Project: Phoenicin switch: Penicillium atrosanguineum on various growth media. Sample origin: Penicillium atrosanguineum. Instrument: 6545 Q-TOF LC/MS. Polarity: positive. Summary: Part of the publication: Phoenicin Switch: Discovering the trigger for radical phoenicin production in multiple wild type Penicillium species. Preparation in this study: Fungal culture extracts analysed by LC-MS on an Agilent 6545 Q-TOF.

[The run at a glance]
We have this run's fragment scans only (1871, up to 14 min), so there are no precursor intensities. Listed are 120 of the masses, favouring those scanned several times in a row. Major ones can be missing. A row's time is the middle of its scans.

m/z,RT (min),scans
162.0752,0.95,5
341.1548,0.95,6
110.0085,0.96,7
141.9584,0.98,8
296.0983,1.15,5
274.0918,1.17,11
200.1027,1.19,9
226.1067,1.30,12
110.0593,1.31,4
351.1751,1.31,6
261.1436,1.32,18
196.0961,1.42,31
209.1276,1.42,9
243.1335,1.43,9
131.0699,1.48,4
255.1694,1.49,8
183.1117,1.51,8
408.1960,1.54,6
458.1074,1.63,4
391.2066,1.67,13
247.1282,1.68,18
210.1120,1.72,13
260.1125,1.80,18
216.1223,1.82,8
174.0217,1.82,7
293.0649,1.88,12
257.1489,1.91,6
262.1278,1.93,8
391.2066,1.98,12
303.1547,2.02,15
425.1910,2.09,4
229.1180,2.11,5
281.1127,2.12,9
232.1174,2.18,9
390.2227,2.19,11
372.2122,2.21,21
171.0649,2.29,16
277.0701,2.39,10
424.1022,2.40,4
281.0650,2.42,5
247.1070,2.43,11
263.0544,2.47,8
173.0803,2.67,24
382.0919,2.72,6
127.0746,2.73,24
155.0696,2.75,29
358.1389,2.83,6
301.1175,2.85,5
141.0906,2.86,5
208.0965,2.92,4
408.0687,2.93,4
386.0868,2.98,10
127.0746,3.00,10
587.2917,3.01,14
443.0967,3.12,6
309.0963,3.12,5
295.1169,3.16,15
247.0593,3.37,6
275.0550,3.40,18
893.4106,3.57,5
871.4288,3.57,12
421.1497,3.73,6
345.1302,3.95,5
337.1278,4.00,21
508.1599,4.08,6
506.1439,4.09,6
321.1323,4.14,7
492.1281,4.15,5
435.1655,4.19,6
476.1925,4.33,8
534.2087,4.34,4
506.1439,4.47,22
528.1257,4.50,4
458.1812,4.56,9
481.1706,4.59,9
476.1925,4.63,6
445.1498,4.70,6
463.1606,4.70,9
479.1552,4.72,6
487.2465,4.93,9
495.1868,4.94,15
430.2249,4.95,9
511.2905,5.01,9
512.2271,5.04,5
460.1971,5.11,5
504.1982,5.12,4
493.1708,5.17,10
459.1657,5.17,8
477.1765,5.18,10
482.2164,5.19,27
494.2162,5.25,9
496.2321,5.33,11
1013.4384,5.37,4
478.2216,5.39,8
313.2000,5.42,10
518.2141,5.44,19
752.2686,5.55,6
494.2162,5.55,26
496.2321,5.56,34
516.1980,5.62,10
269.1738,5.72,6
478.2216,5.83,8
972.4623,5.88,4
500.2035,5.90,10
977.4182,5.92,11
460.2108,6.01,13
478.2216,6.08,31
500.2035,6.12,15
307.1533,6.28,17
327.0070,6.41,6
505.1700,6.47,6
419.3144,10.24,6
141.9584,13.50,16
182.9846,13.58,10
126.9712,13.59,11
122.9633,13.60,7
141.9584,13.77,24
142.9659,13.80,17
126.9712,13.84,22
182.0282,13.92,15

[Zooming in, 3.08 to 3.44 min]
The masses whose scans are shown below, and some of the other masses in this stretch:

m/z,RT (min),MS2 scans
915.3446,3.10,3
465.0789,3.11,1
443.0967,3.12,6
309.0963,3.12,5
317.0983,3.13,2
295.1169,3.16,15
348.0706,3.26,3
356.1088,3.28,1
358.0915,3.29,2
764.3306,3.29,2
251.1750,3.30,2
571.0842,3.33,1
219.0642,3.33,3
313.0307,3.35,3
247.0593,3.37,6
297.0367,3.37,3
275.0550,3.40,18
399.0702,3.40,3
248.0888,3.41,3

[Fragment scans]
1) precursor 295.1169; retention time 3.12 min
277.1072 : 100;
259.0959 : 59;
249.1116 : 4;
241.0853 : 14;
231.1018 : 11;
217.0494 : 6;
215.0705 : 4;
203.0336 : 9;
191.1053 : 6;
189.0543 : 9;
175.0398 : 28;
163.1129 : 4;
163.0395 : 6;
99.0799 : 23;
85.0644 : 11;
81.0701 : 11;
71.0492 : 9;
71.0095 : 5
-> C15H19O6+; most likely C15H18O6 as [M+H]+. No structure assigned.
Peak assignments: 71.0492 = C4H7O+; 81.0701 = C6H9+; 85.0644 = C5H9O+; 99.0799 = C6H11O+; 163.0395 = C9H7O3+; 189.0543 = C11H9O3+; 191.1053 = C12H15O2+; 215.0705 = C13H11O3+; 217.0494 = C12H9O4+; 231.1018 = C14H15O3+ (loss of CH2O2 + H2O); 241.0853 = C15H13O3+ (loss of 3 H2O); 249.1116 = C14H17O4+ (loss of CH2O2); 259.0959 = C15H15O4+ (loss of 2 H2O); 277.1072 = C15H17O5+ (loss of H2O)

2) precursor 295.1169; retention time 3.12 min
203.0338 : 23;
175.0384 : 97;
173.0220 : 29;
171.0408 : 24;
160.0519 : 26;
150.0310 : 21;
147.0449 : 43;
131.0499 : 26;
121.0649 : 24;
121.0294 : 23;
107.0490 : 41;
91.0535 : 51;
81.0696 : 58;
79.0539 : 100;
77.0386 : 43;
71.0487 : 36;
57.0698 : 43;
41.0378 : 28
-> C15H19O6+; most likely C15H18O6 as [M+H]+. No structure assigned.
Peak assignments: 41.0378 = C3H5+; 57.0698 = C4H9+; 71.0487 = C4H7O+; 77.0386 = C6H5+; 79.0539 = C6H7+; 81.0696 = C6H9+; 91.0535 = C7H7+; 107.0490 = C7H7O+; 121.0649 = C8H9O+; 131.0499 = C9H7O+; 150.0310 = C8H6O3+•; 160.0519 = C10H8O2+•; 175.0384 = C10H7O3+

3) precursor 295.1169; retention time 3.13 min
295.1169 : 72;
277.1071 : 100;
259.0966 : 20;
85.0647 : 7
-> C15H19O6+; most likely C15H18O6 as [M+H]+. No structure assigned.
Peak assignments: 85.0647 = C5H9O+; 259.0966 = C15H15O4+ (loss of 2 H2O); 277.1071 = C15H17O5+ (loss of H2O); 295.1169 = C15H19O6+ (precursor)

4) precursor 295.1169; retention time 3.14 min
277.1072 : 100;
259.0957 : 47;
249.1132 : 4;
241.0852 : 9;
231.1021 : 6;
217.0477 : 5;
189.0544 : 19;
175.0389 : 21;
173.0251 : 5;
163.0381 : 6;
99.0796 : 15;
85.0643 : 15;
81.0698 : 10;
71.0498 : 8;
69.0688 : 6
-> C15H19O6+; most likely C15H18O6 as [M+H]+. No structure assigned.
Peak assignments: 69.0688 = C5H9+; 71.0498 = C4H7O+; 81.0698 = C6H9+; 85.0643 = C5H9O+; 99.0796 = C6H11O+; 163.0381 = C9H7O3+; 175.0389 = C10H7O3+; 189.0544 = C11H9O3+; 217.0477 = C12H9O4+; 231.1021 = C14H15O3+ (loss of CH2O2 + H2O); 241.0852 = C15H13O3+ (loss of 3 H2O); 249.1132 = C14H17O4+ (loss of CH2O2); 259.0957 = C15H15O4+ (loss of 2 H2O); 277.1072 = C15H17O5+ (loss of H2O)

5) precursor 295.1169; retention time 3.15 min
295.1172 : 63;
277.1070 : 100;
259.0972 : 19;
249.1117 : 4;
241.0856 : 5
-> C15H19O6+; most likely C15H18O6 as [M+H]+. No structure assigned.
Peak assignments: 241.0856 = C15H13O3+ (loss of 3 H2O); 249.1117 = C14H17O4+ (loss of CH2O2); 259.0972 = C15H15O4+ (loss of 2 H2O); 277.1070 = C15H17O5+ (loss of H2O); 295.1172 = C15H19O6+ (precursor)

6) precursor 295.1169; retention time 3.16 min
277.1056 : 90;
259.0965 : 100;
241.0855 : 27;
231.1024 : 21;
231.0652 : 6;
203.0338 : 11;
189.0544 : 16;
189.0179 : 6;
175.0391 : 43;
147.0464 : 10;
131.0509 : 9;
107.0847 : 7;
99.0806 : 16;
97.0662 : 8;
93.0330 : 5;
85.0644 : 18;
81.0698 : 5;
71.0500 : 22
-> C15H19O6+; most likely C15H18O6 as [M+H]+. No structure assigned.
Peak assignments: 71.0500 = C4H7O+; 81.0698 = C6H9+; 85.0644 = C5H9O+; 93.0330 = C6H5O+; 99.0806 = C6H11O+; 107.0847 = C8H11+; 175.0391 = C10H7O3+; 189.0544 = C11H9O3+; 231.0652 = C13H11O4+; 231.1024 = C14H15O3+ (loss of CH2O2 + H2O); 241.0855 = C15H13O3+ (loss of 3 H2O); 259.0965 = C15H15O4+ (loss of 2 H2O); 277.1056 = C15H17O5+ (loss of H2O)

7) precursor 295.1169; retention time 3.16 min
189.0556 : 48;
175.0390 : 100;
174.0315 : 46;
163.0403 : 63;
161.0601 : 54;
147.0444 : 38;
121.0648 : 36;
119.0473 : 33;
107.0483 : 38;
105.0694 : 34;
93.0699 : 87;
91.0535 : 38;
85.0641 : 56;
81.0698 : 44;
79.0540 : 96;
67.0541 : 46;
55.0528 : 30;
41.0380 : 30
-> C15H19O6+; most likely C15H18O6 as [M+H]+. No structure assigned.
Peak assignments: 41.0380 = C3H5+; 67.0541 = C5H7+; 79.0540 = C6H7+; 81.0698 = C6H9+; 85.0641 = C5H9O+; 91.0535 = C7H7+; 93.0699 = C7H9+; 105.0694 = C8H9+; 107.0483 = C7H7O+; 121.0648 = C8H9O+; 147.0444 = C9H7O2+; 161.0601 = C10H9O2+; 174.0315 = C10H6O3+•; 175.0390 = C10H7O3+

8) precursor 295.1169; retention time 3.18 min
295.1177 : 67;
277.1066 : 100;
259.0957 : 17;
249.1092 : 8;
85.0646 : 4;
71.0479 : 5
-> C15H19O6+; most likely C15H18O6 as [M+H]+. No structure assigned.
Peak assignments: 71.0479 = C4H7O+; 85.0646 = C5H9O+; 259.0957 = C15H15O4+ (loss of 2 H2O); 277.1066 = C15H17O5+ (loss of H2O); 295.1177 = C15H19O6+ (precursor)

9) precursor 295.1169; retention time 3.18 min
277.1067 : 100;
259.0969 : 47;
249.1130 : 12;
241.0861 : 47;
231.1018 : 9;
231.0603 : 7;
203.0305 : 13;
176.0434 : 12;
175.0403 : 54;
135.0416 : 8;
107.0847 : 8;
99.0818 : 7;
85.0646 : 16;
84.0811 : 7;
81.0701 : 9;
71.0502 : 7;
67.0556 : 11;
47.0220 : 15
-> C15H19O6+; most likely C15H18O6 as [M+H]+. No structure assigned. A better scan would help confirm this.
Candidates for C15H18O6 [M+H]+, with the chance of each: Tutin, C=C(C)C1C2OC(=O)C1C1(O)C3OC3C3(CO3)C1(C)C2O (0.21); diethyl 2-phenyl-1,3-dioxolane-4,5-dicarboxylate, CCOC(=O)C1OC(c2ccccc2)OC1C(=O)OCC (0.07); none of these (0.72)
Peak assignments: 81.0701 = C6H9+; 85.0646 = C5H9O+; 107.0847 = C8H11+; 231.1018 = C14H15O3+ (loss of CH2O2 + H2O); 241.0861 = C15H13O3+ (loss of 3 H2O); 249.1130 = C14H17O4+ (loss of CH2O2); 259.0969 = C15H15O4+ (loss of 2 H2O); 277.1067 = C15H17O5+ (loss of H2O)

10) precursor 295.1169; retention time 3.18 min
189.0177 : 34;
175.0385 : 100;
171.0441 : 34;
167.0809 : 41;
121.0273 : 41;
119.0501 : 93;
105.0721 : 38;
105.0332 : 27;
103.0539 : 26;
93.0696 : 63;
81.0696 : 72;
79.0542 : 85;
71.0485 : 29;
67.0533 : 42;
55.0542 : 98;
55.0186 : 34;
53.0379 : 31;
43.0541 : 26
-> Fragments with one fitting formula: 103.0539 C8H7+, 93.0696 C7H9+, 81.0696 C6H9+, 79.0542 C6H7+, 67.0533 C5H7+, 55.0542 C4H7+, 55.0186 C3H3O+, 53.0379 C4H5+, 43.0541 C3H7+.

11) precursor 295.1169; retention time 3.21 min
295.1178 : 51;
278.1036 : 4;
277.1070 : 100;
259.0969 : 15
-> C15H19O6+; most likely C15H18O6 as [M+H]+. No structure assigned.
Peak assignments: 259.0969 = C15H15O4+ (loss of 2 H2O); 277.1070 = C15H17O5+ (loss of H2O); 295.1178 = C15H19O6+ (precursor)

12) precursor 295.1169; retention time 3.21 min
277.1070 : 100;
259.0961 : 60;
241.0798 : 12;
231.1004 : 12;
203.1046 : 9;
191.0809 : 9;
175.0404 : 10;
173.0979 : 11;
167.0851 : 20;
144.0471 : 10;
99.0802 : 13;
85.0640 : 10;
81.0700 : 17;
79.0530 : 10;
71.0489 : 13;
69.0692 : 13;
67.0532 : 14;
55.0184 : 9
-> C15H19O6+; most likely C15H18O6 as [M+H]+. No structure assigned.
Peak assignments: 55.0184 = C3H3O+; 67.0532 = C5H7+; 69.0692 = C5H9+; 71.0489 = C4H7O+; 79.0530 = C6H7+; 81.0700 = C6H9+; 85.0640 = C5H9O+; 99.0802 = C6H11O+; 167.0851 = C13H11+; 231.1004 = C14H15O3+ (loss of CH2O2 + H2O); 259.0961 = C15H15O4+ (loss of 2 H2O); 277.1070 = C15H17O5+ (loss of H2O)

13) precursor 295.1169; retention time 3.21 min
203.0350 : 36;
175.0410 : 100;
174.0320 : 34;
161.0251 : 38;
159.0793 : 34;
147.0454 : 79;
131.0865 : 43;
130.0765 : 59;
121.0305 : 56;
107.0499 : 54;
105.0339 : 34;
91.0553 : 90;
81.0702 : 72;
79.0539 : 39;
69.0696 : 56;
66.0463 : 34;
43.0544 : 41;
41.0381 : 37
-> Ion formula probably C15H19O6+. A better scan would help confirm this.

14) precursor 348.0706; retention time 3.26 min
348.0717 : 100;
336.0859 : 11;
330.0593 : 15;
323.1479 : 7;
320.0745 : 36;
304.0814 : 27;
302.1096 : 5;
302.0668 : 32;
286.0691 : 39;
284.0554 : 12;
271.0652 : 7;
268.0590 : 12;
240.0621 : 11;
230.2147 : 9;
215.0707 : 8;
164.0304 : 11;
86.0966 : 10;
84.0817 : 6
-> Ion formula probably C16H14NO8+.
Peak assignments: 215.0707 = C13H11O3+; 268.0590 = C15H10NO4+ (loss of CH4O4); 284.0554 = C15H10NO5+ (loss of CH2O2 + H2O); 286.0691 = C15H12NO5+ (loss of CH2O3); 302.0668 = C15H12NO6+ (loss of CH2O2); 304.0814 = C15H14NO6+ (loss of CO2); 320.0745 = C15H14NO7+ (loss of CO); 330.0593 = C16H12NO7+ (loss of H2O); 348.0717 = C16H14NO8+ (precursor)

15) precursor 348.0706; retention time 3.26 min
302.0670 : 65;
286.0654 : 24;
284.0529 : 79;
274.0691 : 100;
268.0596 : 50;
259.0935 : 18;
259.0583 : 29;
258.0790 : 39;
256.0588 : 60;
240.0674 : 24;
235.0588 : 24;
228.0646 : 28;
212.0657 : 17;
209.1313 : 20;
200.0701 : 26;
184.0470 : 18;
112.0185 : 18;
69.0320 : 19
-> Ion formula probably C16H14NO8+.
Peak assignments: 200.0701 = C12H10NO2+; 228.0646 = C13H10NO3+; 235.0588 = C12H11O5+; 256.0588 = C14H10NO4+ (loss of C2H4O4); 259.0583 = C14H11O5+ (loss of C2H3NO3); 268.0596 = C15H10NO4+ (loss of CH4O4); 274.0691 = C14H12NO5+ (loss of C2H2O3); 284.0529 = C15H10NO5+ (loss of CH2O2 + H2O); 302.0670 = C15H12NO6+ (loss of CH2O2)

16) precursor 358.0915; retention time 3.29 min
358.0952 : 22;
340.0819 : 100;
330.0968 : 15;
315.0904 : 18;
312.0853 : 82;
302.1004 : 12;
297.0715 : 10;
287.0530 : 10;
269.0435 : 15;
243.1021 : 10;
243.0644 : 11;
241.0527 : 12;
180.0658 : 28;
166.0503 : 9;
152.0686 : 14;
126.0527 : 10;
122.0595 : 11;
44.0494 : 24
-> C18H16NO7+; most likely C18H15NO7 as [M+H]+. No structure assigned.
Peak assignments: 44.0494 = C2H6N+; 122.0595 = C7H8NO+; 166.0503 = C8H8NO3+; 180.0658 = C9H10NO3+; 243.0644 = C14H11O4+; 243.1021 = C15H15O3+; 269.0435 = C15H9O5+ (loss of C3H7NO2); 287.0530 = C15H11O6+ (loss of C3H5NO); 302.1004 = C16H16NO5+ (loss of C2O2); 312.0853 = C17H14NO5+ (loss of CH2O2); 330.0968 = C17H16NO6+ (loss of CO); 340.0819 = C18H14NO6+ (loss of H2O); 358.0952 = C18H16NO7+ (precursor)

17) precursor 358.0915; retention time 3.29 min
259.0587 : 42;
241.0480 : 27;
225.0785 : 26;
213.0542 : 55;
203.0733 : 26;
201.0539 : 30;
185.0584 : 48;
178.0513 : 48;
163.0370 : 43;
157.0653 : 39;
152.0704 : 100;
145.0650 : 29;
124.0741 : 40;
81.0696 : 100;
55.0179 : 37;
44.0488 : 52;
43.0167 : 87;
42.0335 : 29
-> Ion formula probably C13H19F3NO5S+.
Candidates for C13H18F3NO5S [M+H]+, with the chance of each: CC(C)(C)OC(=O)N1C2C=C(OS(=O)(=O)C(F)(F)F)CC1CC2 (0.38); none of these (0.62)
Peak assignments: 42.0335 = C2H4N+; 43.0167 = C2H3O+; 44.0488 = C2H6N+; 55.0179 = C3H3O+; 81.0696 = C6H9+; 163.0370 = C7H6F3O+; 178.0513 = C6H9FNO4+; 185.0584 = C12H9O2+; 225.0785 = C8H17O5S+

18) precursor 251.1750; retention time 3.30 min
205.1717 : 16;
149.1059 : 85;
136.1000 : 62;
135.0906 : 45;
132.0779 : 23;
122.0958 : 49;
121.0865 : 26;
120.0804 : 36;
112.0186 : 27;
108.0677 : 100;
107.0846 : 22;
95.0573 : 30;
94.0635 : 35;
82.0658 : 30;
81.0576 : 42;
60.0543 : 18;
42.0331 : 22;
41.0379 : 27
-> C14H23N2O2+; most likely C14H22N2O2 as [M+H]+. No structure assigned.
Peak assignments: 41.0379 = C3H5+; 42.0331 = C2H4N+; 82.0658 = C5H8N+; 107.0846 = C8H11+; 108.0677 = C6H8N2+•; 120.0804 = C8H10N+; 122.0958 = C8H12N+; 135.0906 = C8H11N2+; 136.1000 = C8H12N2+•; 149.1059 = C9H13N2+

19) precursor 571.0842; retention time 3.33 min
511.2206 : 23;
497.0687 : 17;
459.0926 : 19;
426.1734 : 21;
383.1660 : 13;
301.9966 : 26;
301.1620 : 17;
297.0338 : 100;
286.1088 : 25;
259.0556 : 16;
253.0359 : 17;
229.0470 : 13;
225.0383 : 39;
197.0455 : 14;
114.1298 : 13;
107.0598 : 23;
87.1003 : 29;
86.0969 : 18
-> Fragments with one fitting formula: 107.0598 C6H7N2+, 86.0969 C5H12N+.

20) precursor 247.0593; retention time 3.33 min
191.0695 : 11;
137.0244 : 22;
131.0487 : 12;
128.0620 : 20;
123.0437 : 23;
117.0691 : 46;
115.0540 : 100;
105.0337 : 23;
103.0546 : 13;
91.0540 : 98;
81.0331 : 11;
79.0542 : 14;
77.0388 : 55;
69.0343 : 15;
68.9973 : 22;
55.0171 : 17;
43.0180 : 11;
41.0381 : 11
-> Ion formula probably C13H11O5+.
Peak assignments: 41.0381 = C3H5+; 43.0180 = C2H3O+; 55.0171 = C3H3O+; 68.9973 = C3HO2+; 69.0343 = C4H5O+; 77.0388 = C6H5+; 79.0542 = C6H7+; 81.0331 = C5H5O+; 91.0540 = C7H7+; 103.0546 = C8H7+; 105.0337 = C7H5O+; 115.0540 = C9H7+; 117.0691 = C9H9+; 123.0437 = C7H7O2+; 128.0620 = C10H8+•; 131.0487 = C9H7O+; 191.0695 = C11H11O3+ (loss of C2O2)

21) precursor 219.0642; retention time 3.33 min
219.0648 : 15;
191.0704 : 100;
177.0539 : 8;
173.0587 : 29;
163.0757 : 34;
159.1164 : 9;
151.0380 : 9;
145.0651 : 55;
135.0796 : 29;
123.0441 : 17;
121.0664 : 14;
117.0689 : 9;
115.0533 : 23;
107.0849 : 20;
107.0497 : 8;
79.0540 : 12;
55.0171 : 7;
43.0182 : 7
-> Ion formula C12H11O4+; adduct and structure open.
Peak assignments: 43.0182 = C2H3O+; 55.0171 = C3H3O+; 79.0540 = C6H7+; 107.0497 = C7H7O+; 115.0533 = C9H7+; 117.0689 = C9H9+; 123.0441 = C7H7O2+ (loss of C5H4O2); 135.0796 = C9H11O+ (loss of C3O3); 145.0651 = C10H9O+ (loss of C2H2O3); 151.0380 = C8H7O3+ (loss of C4H4O); 163.0757 = C10H11O2+ (loss of C2O2); 173.0587 = C11H9O2+ (loss of CH2O2); 177.0539 = C10H9O3+ (loss of C2H2O); 191.0704 = C11H11O3+ (loss of CO); 219.0648 = C12H11O4+ (precursor)

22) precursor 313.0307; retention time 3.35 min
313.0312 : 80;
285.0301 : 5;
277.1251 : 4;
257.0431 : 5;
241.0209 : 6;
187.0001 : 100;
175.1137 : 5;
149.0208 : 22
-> C14H10NaO7+; most likely C14H10O7 as [M+Na]+. No structure assigned.
Peak assignments: 149.0208 = C6H6NaO3+; 313.0312 = C14H10NaO7+ (precursor)

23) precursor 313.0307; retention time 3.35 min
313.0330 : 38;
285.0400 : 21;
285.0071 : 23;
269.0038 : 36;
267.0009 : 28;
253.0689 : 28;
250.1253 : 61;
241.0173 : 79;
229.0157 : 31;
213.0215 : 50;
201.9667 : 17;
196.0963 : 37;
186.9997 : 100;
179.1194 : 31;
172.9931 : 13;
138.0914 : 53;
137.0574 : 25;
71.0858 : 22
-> Ion formula C14H10NaO7+; adduct and structure open. A better scan would help confirm this. Some main peaks are unassigned, so the spectrum may be mixed.

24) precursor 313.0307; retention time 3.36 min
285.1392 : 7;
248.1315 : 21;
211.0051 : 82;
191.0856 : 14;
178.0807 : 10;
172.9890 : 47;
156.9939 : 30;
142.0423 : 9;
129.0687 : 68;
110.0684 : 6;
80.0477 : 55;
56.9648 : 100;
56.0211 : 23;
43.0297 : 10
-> Ion formula C14H10NaO7+; adduct and structure open. A better scan would help confirm this. Some main peaks are unassigned, so the spectrum may be mixed.

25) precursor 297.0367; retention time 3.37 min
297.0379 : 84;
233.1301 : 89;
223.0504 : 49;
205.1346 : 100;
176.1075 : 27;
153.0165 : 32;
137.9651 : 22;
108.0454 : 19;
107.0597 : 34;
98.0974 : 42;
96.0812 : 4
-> Ion formula probably C14H10NaO6+. Another ion of the same compound would help confirm this. Some main peaks are unassigned, so the spectrum may be mixed.

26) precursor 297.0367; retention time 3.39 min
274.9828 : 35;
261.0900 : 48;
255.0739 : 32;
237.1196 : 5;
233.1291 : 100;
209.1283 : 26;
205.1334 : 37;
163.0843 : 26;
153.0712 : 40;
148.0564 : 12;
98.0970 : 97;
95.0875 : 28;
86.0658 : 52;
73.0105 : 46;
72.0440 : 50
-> Ion formula probably C14H10NaO6+. Another ion of the same compound would help confirm this. Some main peaks are unassigned, so the spectrum may be mixed.

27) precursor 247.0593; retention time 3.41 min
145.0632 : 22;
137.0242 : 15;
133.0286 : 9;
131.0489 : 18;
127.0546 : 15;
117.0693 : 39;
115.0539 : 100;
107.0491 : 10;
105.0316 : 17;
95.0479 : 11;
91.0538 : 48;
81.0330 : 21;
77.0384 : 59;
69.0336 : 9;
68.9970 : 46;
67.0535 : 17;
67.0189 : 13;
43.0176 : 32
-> C13H11O5+; most likely C13H10O5 as [M+H]+. No structure assigned.
Candidates for C13H10O5 [M+H]+, with the chance of each: 7,8-dihydroxy-3,9-dimethylpyrano[4,3-b][1]benzofuran-1-one, Cc1cc2oc3cc(O)c(O)c(C)c3c2c(=O)o1 (0.09); 6,7-dihydroxy-3,8-dimethylpyrano[4,3-b][1]benzofuran-1-one, Cc1cc2oc3c(O)c(O)c(C)cc3c2c(=O)o1 (0.05); Citromycin, Cc1cc(=O)c2c(o1)-c1cc(O)c(O)cc1OC2 (0.03); none of these (0.83)
Peak assignments: 43.0176 = C2H3O+; 67.0535 = C5H7+; 68.9970 = C3HO2+; 69.0336 = C4H5O+; 77.0384 = C6H5+; 81.0330 = C5H5O+; 91.0538 = C7H7+; 95.0479 = C6H7O+; 107.0491 = C7H7O+; 115.0539 = C9H7+; 117.0693 = C9H9+; 127.0546 = C10H7+; 131.0489 = C9H7O+; 133.0286 = C8H5O2+

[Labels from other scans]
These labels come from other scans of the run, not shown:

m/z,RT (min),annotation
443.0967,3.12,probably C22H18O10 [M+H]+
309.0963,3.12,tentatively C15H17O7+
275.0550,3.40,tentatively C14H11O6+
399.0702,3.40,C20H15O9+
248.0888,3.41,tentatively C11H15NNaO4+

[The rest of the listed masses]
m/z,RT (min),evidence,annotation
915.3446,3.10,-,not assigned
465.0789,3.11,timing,probably [M+Na]+ of the molecule that gives 443.0967 (C22H18O10)
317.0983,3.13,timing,probably [M+Na]+ of the molecule that gives 295.1169 (C15H18O6)
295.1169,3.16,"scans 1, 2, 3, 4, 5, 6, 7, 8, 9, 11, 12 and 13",probably C15H18O6 [M+H]+
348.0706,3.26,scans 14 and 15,tentatively C16H14NO8+
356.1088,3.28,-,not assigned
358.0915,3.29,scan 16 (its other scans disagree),probably C18H15NO7 [M+H]+
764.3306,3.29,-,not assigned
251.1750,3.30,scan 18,probably C14H22N2O2 [M+H]+
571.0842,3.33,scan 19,not assigned
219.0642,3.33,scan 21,C12H11O4+
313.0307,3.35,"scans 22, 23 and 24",probably C14H10O7 [M+Na]+
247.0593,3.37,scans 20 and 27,probably C13H10O5 [M+H]+
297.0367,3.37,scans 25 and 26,tentatively C14H10NaO6+ (the spectrum may be mixed)

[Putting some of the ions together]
- At 3.12 min, 2 masses probably come from one molecule, C22H18O10: 443.0967 [M+H]+ and 465.0789 [M+Na]+.
- At 3.16 min, 2 masses probably come from one molecule, C15H18O6: 295.1169 [M+H]+ and 317.0983 [M+Na]+.